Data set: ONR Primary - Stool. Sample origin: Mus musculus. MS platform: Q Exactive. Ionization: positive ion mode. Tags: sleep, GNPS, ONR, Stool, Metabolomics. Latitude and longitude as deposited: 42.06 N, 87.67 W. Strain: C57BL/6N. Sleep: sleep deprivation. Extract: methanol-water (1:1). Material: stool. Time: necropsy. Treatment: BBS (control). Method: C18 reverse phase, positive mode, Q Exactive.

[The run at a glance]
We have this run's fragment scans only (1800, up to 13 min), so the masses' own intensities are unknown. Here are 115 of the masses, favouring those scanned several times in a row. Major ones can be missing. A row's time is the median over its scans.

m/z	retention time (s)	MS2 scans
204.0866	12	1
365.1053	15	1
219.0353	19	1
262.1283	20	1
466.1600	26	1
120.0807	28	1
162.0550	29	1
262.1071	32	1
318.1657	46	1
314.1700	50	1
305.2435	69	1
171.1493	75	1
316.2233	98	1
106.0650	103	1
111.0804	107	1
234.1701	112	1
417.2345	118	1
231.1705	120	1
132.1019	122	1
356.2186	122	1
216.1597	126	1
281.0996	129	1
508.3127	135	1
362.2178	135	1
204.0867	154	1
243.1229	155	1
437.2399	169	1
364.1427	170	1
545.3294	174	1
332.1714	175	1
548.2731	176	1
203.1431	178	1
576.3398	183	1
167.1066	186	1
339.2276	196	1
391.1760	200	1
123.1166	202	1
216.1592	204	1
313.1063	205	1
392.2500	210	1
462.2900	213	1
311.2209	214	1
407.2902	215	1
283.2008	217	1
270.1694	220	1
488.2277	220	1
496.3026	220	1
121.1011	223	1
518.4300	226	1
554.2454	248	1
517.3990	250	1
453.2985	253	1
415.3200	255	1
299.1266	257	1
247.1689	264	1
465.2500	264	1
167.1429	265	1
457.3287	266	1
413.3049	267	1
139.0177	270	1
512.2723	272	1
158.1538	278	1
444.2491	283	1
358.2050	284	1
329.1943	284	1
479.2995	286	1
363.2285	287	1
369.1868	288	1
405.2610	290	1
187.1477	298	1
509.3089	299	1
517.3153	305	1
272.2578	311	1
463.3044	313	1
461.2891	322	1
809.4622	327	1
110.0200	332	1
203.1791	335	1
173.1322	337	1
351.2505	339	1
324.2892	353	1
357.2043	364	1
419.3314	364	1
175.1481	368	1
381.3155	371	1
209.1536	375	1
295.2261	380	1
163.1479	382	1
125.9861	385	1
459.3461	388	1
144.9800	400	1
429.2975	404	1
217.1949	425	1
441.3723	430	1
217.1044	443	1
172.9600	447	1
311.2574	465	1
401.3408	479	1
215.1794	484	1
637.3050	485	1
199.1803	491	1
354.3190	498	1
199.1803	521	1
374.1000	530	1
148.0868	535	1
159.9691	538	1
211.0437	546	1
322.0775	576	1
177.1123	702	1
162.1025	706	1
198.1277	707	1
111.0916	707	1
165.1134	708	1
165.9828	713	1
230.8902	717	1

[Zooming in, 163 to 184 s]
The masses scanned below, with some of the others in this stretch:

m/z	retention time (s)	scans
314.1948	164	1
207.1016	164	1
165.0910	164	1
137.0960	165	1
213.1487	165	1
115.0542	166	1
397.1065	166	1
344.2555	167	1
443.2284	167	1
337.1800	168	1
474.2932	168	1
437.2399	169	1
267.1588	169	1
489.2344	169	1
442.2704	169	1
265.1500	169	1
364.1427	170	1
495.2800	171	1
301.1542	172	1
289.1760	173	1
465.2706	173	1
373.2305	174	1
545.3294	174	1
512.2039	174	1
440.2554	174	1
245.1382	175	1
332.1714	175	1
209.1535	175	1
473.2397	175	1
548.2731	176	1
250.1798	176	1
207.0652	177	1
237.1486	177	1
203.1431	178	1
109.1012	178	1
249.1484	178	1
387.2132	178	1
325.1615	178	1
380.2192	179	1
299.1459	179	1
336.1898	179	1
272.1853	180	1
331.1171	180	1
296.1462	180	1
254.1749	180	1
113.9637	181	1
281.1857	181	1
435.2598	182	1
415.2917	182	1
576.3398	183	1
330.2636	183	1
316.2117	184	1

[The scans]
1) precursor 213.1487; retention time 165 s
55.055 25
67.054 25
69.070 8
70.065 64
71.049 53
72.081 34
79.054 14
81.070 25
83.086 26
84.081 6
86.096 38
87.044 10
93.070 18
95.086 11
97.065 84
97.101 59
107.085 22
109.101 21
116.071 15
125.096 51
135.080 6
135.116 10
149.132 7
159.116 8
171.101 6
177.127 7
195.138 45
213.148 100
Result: Mass differences fit H2O to 195.138. Fragments with one fitting formula: 149.132 C11H17+, 135.116 C10H15+, 125.096 C8H13O+, 109.101 C8H13+, 107.085 C8H11+, 97.101 C7H13+, 97.065 C6H9O+, 95.086 C7H11+, 93.070 C7H9+, 87.044 C4H7O2+, 83.086 C6H11+, 81.070 C6H9+, 79.054 C6H7+, 71.049 C4H7O+, 69.070 C5H9+, 67.054 C5H7+, 55.055 C4H7+. No formula scored well. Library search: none.

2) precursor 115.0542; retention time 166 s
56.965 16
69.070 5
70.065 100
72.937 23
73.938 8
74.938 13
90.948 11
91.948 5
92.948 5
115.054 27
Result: No formula scored well. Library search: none.

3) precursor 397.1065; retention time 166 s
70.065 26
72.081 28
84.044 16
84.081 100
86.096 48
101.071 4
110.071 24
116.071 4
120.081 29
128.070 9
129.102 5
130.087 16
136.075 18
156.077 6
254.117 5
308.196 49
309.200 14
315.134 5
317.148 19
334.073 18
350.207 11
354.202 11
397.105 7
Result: Fragments with one fitting formula: 156.077 C6H10N3O2+, 130.087 C6H12NO2+, 129.102 C6H13N2O+, 128.070 C6H10NO2+, 120.081 C8H10N+, 110.071 C5H8N3+, 86.096 C5H12N+, 84.081 C5H10N+, 84.044 C4H6NO+, 72.081 C4H10N+, 70.065 C4H8N+. Commonly read as 120.081 (phenylalanine immonium), 110.071 (histidine immonium), 86.096 (leucine or isoleucine immonium), though other structures fit. No formula scored well. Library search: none.

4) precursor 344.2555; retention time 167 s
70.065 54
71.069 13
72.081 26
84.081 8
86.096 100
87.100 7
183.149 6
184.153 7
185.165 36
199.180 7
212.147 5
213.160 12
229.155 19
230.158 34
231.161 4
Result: C17H34N3O4+; most likely C17H33N3O4 as [M+H]+. No structure assigned. Estimated probability 0.93.
Peak assignments:
- 70.065 C4H8N+
- 72.081 C4H10N+
- 84.081 C5H10N+
- 86.096 C5H12N+
- 183.149 C10H19N2O+
- 185.165 C10H21N2O+
- 199.180 C11H23N2O+
- 213.160 C11H21N2O2+
- 229.155 C11H21N2O3+

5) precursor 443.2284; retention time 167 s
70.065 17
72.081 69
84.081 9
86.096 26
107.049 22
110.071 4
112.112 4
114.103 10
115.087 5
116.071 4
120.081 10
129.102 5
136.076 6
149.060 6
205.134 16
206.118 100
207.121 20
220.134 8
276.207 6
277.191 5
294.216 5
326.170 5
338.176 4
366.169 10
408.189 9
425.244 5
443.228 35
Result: Fragments with one fitting formula: 136.076 C8H10NO+, 120.081 C8H10N+, 115.087 C5H11N2O+, 114.103 C5H12N3+, 107.049 C7H7O+, 86.096 C5H12N+, 84.081 C5H10N+, 72.081 C4H10N+, 70.065 C4H8N+. Commonly read as 86.096 (leucine or isoleucine immonium), 70.065 (proline immonium), though other structures fit. Tentative formulas, best first: C23H31N4O5+, score 0.38. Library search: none.

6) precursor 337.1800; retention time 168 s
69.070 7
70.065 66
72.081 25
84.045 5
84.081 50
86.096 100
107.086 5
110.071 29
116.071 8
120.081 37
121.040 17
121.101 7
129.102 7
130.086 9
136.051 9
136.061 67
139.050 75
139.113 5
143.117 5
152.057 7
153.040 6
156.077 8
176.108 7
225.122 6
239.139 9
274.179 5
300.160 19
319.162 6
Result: Fragments with one fitting formula: 130.086 C6H12NO2+, 129.102 C6H13N2O+, 121.101 C9H13+, 120.081 C8H10N+, 116.071 C5H10NO2+, 110.071 C5H8N3+, 86.096 C5H12N+, 84.081 C5H10N+, 72.081 C4H10N+, 70.065 C4H8N+, 69.070 C5H9+. Commonly read as 120.081 (phenylalanine immonium), 110.071 (histidine immonium), 86.096 (leucine or isoleucine immonium), though other structures fit. No formula scored well. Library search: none.

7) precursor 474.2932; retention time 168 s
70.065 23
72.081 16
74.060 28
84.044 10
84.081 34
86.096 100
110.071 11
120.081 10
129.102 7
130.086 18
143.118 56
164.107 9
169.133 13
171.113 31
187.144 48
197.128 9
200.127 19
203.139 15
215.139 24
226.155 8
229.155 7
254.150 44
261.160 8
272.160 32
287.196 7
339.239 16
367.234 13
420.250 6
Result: C21H40N5O7+; most likely C21H39N5O7 as [M+H]+. No structure assigned. Estimated probability 0.97. Class: Carboxylic acids and derivatives.
Peak assignments:
- 70.065 C4H8N+
- 72.081 C4H10N+
- 74.060 C3H8NO+
- 84.044 C4H6NO+
- 84.081 C5H10N+
- 86.096 C5H12N+
- 110.071 C5H8N3+
- 120.081 C8H10N+
- 129.102 C6H13N2O+
- 130.086 C6H12NO2+
- 143.118 C7H15N2O+
- 164.107 C10H14NO+
- 169.133 C9H17N2O+
- 171.113 C8H15N2O2+
- 187.144 C9H19N2O2+
- 197.128 C10H17N2O2+
- 200.127 C10H18NO3+
- 203.139 C9H19N2O3+
- 215.139 C10H19N2O3+
- 226.155 C11H20N3O2+
- 229.155 C11H21N2O3+
- 254.150 C12H20N3O3+
- 272.160 C12H22N3O4+
- 287.196 C14H27N2O4+
- 367.234 C18H31N4O4+

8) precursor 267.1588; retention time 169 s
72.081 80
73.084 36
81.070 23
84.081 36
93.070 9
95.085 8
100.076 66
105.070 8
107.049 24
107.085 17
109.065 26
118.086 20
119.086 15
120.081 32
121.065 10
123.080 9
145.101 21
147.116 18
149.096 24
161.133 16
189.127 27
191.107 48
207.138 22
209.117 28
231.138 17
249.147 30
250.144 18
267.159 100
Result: Mass differences fit H2O to 249.147, 2 H2O to 231.138, C2H4O2 to 207.138. Fragments with one fitting formula: 161.133 C12H17+, 149.096 C10H13O+, 147.116 C11H15+, 145.101 C11H13+, 123.080 C8H11O+, 121.065 C8H9O+, 120.081 C8H10N+, 119.086 C9H11+, 118.086 C5H12NO2+, 109.065 C7H9O+, 107.085 C8H11+, 107.049 C7H7O+, 105.070 C8H9+, 100.076 C5H10NO+, 95.085 C7H11+, 93.070 C7H9+, 84.081 C5H10N+, 81.070 C6H9+, 72.081 C4H10N+. Commonly read as 120.081 (phenylalanine immonium), 84.081 (lysine or pipecolate immonium), though other structures fit. No formula scored well. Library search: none.

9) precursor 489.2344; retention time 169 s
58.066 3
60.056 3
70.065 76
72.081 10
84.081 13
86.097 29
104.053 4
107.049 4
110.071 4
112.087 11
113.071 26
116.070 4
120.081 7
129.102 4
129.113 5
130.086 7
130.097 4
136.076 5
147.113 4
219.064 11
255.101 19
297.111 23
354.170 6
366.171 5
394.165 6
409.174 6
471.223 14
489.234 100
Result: Mass differences fit H2O to 471.223. Tentative formulas, best first: C24H33N4O7+, score 0.64. If right, neutral C24H32N4O7, [M+H]+. If C24H33N4O7+: assigned product ions: 471.223 C24H31N4O6+, 409.174 C23H25N2O5+, 394.165 C23H24NO5+, 366.171 C22H24NO4+, 354.170 C21H24NO4+, 297.111 C18H17O4+, 255.101 C16H15O3+, 219.064 C12H11O4+, 147.113 C6H15N2O2+, 136.076 C8H10NO+, 130.097 C5H12N3O+, 130.086 C6H12NO2+, 129.113 C5H13N4+, 129.102 C6H13N2O+, 120.081 C8H10N+, 116.070 C5H10NO2+, 113.071 C5H9N2O+, 112.087 C5H10N3+, 110.071 C5H8N3+, 107.049 C7H7O+, 86.097 C5H12N+, 84.081 C5H10N+, 72.081 C4H10N+, 70.065 C4H8N+, 58.066 C3H8N+. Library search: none.

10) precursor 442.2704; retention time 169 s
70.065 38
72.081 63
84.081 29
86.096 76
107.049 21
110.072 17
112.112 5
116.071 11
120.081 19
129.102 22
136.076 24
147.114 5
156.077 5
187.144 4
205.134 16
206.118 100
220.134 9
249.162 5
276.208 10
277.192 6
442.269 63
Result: C25H36N3O4+; most likely C25H35N3O4 as [M+H]+. No structure assigned. Estimated probability 0.83.
Peak assignments:
- 70.065 C4H8N+
- 72.081 C4H10N+
- 84.081 C5H10N+
- 86.096 C5H12N+
- 107.049 C7H7O+
- 110.072 C5H8N3+
- 112.112 C7H14N+
- 116.071 C5H10NO2+
- 120.081 C8H10N+
- 129.102 C6H13N2O+
- 136.076 C8H10NO+
- 147.114 C6H15N2O2+
- 156.077 C6H10N3O2+
- 187.144 C9H19N2O2+
- 205.134 C12H17N2O+
- 206.118 C12H16NO2+
- 220.134 C13H18NO2+
- 277.192 C16H25N2O2+
- 442.269 C25H36N3O4+ precursor
Chance of each structure for C25H35N3O4 [M+H]+:
- NCCCCN(CCCNC(=O)CCc1ccc(O)cc1)C(=O)CCc1ccc(O)cc1 (in silico), p=0.09
- O=C(CCc1ccc(O)cc1)NCCCCNCCCNC(=O)CCc1ccc(O)cc1 (in silico), p=0.05
- something else, p=0.86

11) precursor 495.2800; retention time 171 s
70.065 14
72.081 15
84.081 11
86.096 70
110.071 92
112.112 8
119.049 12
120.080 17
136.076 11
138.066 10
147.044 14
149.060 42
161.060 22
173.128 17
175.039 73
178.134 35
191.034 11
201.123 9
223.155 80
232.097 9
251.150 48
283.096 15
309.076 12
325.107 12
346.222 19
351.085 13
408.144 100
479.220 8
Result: Fragments with one fitting formula: 138.066 C6H8N3O+, 136.076 C8H10NO+, 120.080 C8H10N+, 112.112 C7H14N+, 110.071 C5H8N3+, 86.096 C5H12N+, 84.081 C5H10N+, 72.081 C4H10N+, 70.065 C4H8N+. Commonly read as 120.080 (phenylalanine immonium), 110.071 (histidine immonium), 86.096 (leucine or isoleucine immonium), though other structures fit. No formula scored well. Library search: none.

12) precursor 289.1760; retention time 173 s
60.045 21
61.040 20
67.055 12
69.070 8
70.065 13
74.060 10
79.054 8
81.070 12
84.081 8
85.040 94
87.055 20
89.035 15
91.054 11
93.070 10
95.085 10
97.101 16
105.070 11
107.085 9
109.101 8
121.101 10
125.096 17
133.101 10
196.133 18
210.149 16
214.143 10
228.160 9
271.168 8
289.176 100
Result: Level 4: C13H24N2O5 | [M+H]+.
Peak assignments:
- 60.045 C2H6NO+
- 67.055 C5H7+
- 69.070 C5H9+
- 70.065 C4H8N+
- 74.060 C3H8NO+
- 79.054 C6H7+
- 81.070 C6H9+
- 84.081 C5H10N+
- 85.040 C3H5N2O+
- 87.055 C3H7N2O+
- 89.035 C2H5N2O2+
- 91.054 C7H7+
- 93.070 C7H9+
- 95.085 C7H11+
- 97.101 C7H13+
- 105.070 C8H9+
- 107.085 C8H11+
- 109.101 C8H13+
- 121.101 C9H13+
- 125.096 C8H13O+
- 133.101 C10H13+
- 196.133 C11H18NO2+ (loss of C2H7NO3)
- 210.149 C12H20NO2+ (loss of CH5NO3)
- 214.143 C11H20NO3+ (loss of C2H5NO2)
- 228.160 C12H22NO3+ (loss of CH3NO2)
- 289.176 C13H25N2O5+ precursor

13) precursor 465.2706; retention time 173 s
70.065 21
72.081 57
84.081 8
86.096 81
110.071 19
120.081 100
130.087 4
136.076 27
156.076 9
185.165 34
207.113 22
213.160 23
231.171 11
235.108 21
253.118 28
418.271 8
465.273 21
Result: C23H37N4O6+; most likely C23H36N4O6 as [M+H]+. No structure assigned. Estimated probability 0.97.
Peak assignments:
- 70.065 C4H8N+
- 72.081 C4H10N+
- 84.081 C5H10N+
- 86.096 C5H12N+
- 110.071 C5H8N3+
- 120.081 C8H10N+
- 130.087 C6H12NO2+
- 136.076 C8H10NO+
- 156.076 C6H10N3O2+
- 185.165 C10H21N2O+
- 207.113 C11H15N2O2+
- 213.160 C11H21N2O2+
- 231.171 C11H23N2O3+
- 235.108 C12H15N2O3+
- 253.118 C12H17N2O4+
- 465.273 C23H37N4O6+ precursor
Chance of each structure for C23H36N4O6 [M+H]+:
- CC(C)CC(NC(=O)C(N)C(C)C)C(=O)NC(Cc1ccccc1)C(=O)NC(CO)C(=O)O (in silico), p=0.13
- CCC(C)C(NC(=O)C(N)C(C)C)C(=O)NC(Cc1ccccc1)C(=O)NC(CO)C(=O)O (in silico), p=0.05
- something else, p=0.82

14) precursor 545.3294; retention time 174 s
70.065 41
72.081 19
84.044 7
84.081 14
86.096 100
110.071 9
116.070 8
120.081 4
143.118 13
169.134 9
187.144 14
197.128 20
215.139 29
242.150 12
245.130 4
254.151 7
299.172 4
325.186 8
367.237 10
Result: Tentative composition C24H45N6O8+. This spectrum alone may not be enough to confirm it. Estimated probability 0.60.
Peak assignments:
- 70.065 C4H8N+
- 72.081 C4H10N+
- 84.044 C4H6NO+
- 84.081 C5H10N+
- 86.096 C5H12N+
- 110.071 C5H8N3+
- 116.070 C5H10NO2+
- 120.081 C8H10N+
- 143.118 C7H15N2O+
- 169.134 C9H17N2O+
- 187.144 C9H19N2O2+
- 197.128 C10H17N2O2+
- 215.139 C10H19N2O3+
- 242.150 C11H20N3O3+
- 299.172 C13H23N4O4+

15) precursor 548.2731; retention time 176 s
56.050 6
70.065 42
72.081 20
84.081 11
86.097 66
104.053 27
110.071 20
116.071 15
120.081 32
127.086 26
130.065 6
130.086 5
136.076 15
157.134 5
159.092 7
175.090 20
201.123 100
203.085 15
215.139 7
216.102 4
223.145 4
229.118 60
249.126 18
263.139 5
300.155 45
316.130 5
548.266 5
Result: Fragments with one fitting formula: 159.092 C10H11N2+, 136.076 C8H10NO+, 130.065 C9H8N+, 127.086 C6H11N2O+, 120.081 C8H10N+, 116.071 C5H10NO2+, 110.071 C5H8N3+, 86.097 C5H12N+, 84.081 C5H10N+, 72.081 C4H10N+, 70.065 C4H8N+, 56.050 C3H6N+. Commonly read as 136.076 (tyrosine immonium), 120.081 (phenylalanine immonium), 110.071 (histidine immonium), though other structures fit. No formula scored well. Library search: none.

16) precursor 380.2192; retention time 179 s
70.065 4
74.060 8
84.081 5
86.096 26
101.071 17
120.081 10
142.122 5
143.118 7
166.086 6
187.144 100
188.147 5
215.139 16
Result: C19H30N3O5+; most likely C19H29N3O5 as [M+H]+. No structure assigned. Estimated probability 1.00.
Peak assignments:
- 70.065 C4H8N+
- 74.060 C3H8NO+
- 84.081 C5H10N+
- 86.096 C5H12N+
- 101.071 C4H9N2O+
- 120.081 C8H10N+
- 142.122 C8H16NO+
- 143.118 C7H15N2O+
- 166.086 C9H12NO2+
- 187.144 C9H19N2O2+
- 215.139 C10H19N2O3+
Chance of each structure for C19H29N3O5 [M+H]+:
- Thr-Ile-Phe, CCC(C)C(NC(=O)C(N)C(C)O)C(=O)NC(Cc1ccccc1)C(=O)O, p=0.44
- Thr-Leu-Phe, CC(C)CC(NC(=O)C(N)C(C)O)C(=O)NC(Cc1ccccc1)C(=O)O, p=0.07
- something else, p=0.49

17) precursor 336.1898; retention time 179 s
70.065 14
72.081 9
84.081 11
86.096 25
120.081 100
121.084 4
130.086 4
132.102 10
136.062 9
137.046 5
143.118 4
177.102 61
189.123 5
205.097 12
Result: C17H26N3O4+; most likely C17H25N3O4 as [M+H]+. No structure assigned. Estimated probability 0.96.
Peak assignments:
- 70.065 C4H8N+
- 72.081 C4H10N+
- 84.081 C5H10N+
- 86.096 C5H12N+
- 120.081 C8H10N+
- 130.086 C6H12NO2+
- 132.102 C6H14NO2+
- 143.118 C7H15N2O+
- 177.102 C10H13N2O+
- 189.123 C8H17N2O3+
- 205.097 C11H13N2O2+
Chance of each structure for C17H25N3O4 [M+H]+:
- Gly-Phe-Leu, CC(C)CC(NC(=O)C(Cc1ccccc1)NC(=O)CN)C(=O)O, p=0.20
- Gly-Phe-Ile, CCC(C)C(NC(=O)C(Cc1ccccc1)NC(=O)CN)C(=O)O, p=0.06
- Phe-Gly-Leu, CC(C)CC(NC(=O)CNC(=O)C(N)Cc1ccccc1)C(=O)O, p=0.03
- something else, p=0.71

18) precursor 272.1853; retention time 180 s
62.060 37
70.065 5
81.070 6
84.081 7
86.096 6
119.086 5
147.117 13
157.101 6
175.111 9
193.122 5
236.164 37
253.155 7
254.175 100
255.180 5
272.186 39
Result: The ion is C14H26NO4+. Estimated probability 1.00.
Peak assignments:
- 62.060 C2H8NO+
- 70.065 C4H8N+
- 81.070 C6H9+
- 84.081 C5H10N+
- 86.096 C5H12N+
- 119.086 C9H11+
- 147.117 C11H15+
- 157.101 C12H13+
- 175.111 C12H15O+
- 193.122 C12H17O2+
- 236.164 C14H22NO2+ (loss of 2 H2O)
- 254.175 C14H24NO3+ (loss of H2O)
- 272.186 C14H26NO4+ precursor

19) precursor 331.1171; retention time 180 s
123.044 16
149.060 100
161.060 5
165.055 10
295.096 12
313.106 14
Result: C18H19O6+; most likely C18H18O6 as [M+H]+. No structure assigned. Estimated probability 0.99.
Peak assignments:
- 123.044 C7H7O2+
- 149.060 C9H9O2+
- 161.060 C10H9O2+
- 165.055 C9H9O3+
- 295.096 C18H15O4+ (loss of 2 H2O)
- 313.106 C18H17O5+ (loss of H2O)
Chance of each structure for C18H18O6 [M+H]+:
- 3,4-bis[(3,4-dihydroxyphenyl)methyl]oxolan-2-one, O=C1OCC(Cc2ccc(O)c(O)c2)C1Cc1ccc(O)c(O)c1, p=0.13
- O=C1OCC(Cc2cc(O)cc(O)c2)C1Cc1cc(O)cc(O)c1 (in silico), p=0.06
- something else, p=0.81

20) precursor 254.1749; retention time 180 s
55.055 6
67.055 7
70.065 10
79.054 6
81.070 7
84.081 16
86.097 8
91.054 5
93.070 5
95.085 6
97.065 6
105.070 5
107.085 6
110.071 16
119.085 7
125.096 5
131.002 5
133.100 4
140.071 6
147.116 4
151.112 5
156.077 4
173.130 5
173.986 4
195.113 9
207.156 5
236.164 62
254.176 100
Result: The ion is C14H24NO3+. Estimated probability 0.99.
Peak assignments:
- 55.055 C4H7+
- 67.055 C5H7+
- 70.065 C4H8N+
- 79.054 C6H7+
- 81.070 C6H9+
- 84.081 C5H10N+
- 86.097 C5H12N+
- 91.054 C7H7+
- 93.070 C7H9+
- 95.085 C7H11+
- 97.065 C6H9O+
- 105.070 C8H9+
- 107.085 C8H11+
- 119.085 C9H11+
- 125.096 C8H13O+
- 133.100 C10H13+
- 140.071 C7H10NO2+
- 147.116 C11H15+
- 151.112 C10H15O+
- 236.164 C14H22NO2+ (loss of H2O)
- 254.176 C14H24NO3+ precursor

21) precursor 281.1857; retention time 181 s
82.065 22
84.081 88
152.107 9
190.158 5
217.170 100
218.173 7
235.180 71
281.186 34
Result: Tentative composition C15H25N2O3+. Estimated probability 0.62.
Peak assignments:
- 82.065 C5H8N+
- 84.081 C5H10N+
- 152.107 C9H14NO+
- 190.158 C13H20N+ (loss of C2H5NO3)
- 217.170 C14H21N2+ (loss of CH2O2 + H2O)
- 235.180 C14H23N2O+ (loss of CH2O2)
- 281.186 C15H25N2O3+ precursor

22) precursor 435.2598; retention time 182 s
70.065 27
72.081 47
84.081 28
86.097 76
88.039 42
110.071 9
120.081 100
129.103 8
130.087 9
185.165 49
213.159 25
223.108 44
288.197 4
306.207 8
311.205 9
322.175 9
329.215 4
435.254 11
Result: C22H35N4O5+; most likely C22H34N4O5 as [M+H]+. No structure assigned. Estimated probability 0.96.
Peak assignments:
- 70.065 C4H8N+
- 72.081 C4H10N+
- 84.081 C5H10N+
- 86.097 C5H12N+
- 88.039 C3H6NO2+
- 110.071 C5H8N3+
- 120.081 C8H10N+
- 129.103 C6H13N2O+
- 130.087 C6H12NO2+
- 185.165 C10H21N2O+
- 213.159 C11H21N2O2+
- 223.108 C11H15N2O3+
- 306.207 C18H28NO3+
- 322.175 C16H24N3O4+
Chance of each structure for C22H34N4O5 [M+H]+:
- CC(C)CC(NC(=O)C(N)C(C)C)C(=O)NC(Cc1ccccc1)C(=O)NCC(=O)O (in silico), p=0.12
- CCC(C)C(NC(=O)C(N)C(C)C)C(=O)NC(Cc1ccccc1)C(=O)NCC(=O)O (in silico), p=0.03
- something else, p=0.85

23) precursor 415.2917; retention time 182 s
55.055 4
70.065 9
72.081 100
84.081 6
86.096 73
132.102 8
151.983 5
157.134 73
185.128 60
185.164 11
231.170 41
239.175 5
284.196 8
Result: C20H39N4O5+; most likely C20H38N4O5 as [M+H]+. No structure assigned. Estimated probability 1.00.
Peak assignments:
- 55.055 C4H7+
- 70.065 C4H8N+
- 72.081 C4H10N+
- 84.081 C5H10N+
- 86.096 C5H12N+
- 132.102 C6H14NO2+
- 157.134 C8H17N2O+
- 185.128 C9H17N2O2+
- 185.164 C10H21N2O+
- 231.170 C11H23N2O3+
- 239.175 C13H23N2O2+
- 284.196 C14H26N3O3+
Chance of each structure for C20H38N4O5 [M+H]+:
- CCC(C)C(NC(=O)C(NC(=O)C(NC(=O)C(C)N)C(C)CC)C(C)C)C(=O)O (in silico), p=0.07
- CCC(C)C(NC(=O)C(C)N)C(=O)NC(C(=O)NC(CC(C)C)C(=O)O)C(C)C (in silico), p=0.03
- something else, p=0.90

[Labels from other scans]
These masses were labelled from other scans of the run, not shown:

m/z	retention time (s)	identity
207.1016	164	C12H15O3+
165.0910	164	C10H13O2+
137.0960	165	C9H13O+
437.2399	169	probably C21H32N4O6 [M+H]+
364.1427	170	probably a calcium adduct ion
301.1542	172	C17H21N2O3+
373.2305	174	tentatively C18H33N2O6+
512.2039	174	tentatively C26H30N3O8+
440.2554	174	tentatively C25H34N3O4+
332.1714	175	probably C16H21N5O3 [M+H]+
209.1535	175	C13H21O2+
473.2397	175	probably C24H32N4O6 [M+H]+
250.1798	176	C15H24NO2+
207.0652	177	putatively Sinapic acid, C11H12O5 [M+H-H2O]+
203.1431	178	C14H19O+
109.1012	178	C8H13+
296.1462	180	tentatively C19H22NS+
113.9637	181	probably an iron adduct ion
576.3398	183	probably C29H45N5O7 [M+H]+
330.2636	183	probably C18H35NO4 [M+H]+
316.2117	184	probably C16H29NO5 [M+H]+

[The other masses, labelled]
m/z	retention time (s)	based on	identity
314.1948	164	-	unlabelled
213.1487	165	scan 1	unlabelled
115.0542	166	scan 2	unlabelled
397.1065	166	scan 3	unlabelled
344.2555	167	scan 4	probably C17H33N3O4 [M+H]+
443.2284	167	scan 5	unlabelled
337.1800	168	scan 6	unlabelled
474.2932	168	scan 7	probably C21H39N5O7 [M+H]+
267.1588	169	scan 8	unlabelled
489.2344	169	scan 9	unlabelled
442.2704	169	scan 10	probably C25H35N3O4 [M+H]+
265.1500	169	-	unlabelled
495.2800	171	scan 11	unlabelled
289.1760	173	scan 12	probably C13H24N2O5 [M+H]+
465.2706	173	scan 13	probably C23H36N4O6 [M+H]+
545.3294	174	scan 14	tentatively C24H45N6O8+
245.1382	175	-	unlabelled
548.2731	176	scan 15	unlabelled
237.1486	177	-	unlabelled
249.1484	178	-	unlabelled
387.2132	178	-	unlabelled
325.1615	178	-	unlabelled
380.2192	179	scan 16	probably C19H29N3O5 [M+H]+
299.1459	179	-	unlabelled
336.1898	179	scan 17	probably C17H25N3O4 [M+H]+
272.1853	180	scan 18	C14H26NO4+
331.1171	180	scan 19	probably C18H18O6 [M+H]+
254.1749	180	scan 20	C14H24NO3+
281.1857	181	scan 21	tentatively C15H25N2O3+
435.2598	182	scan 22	probably C22H34N4O5 [M+H]+
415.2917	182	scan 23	probably C20H38N4O5 [M+H]+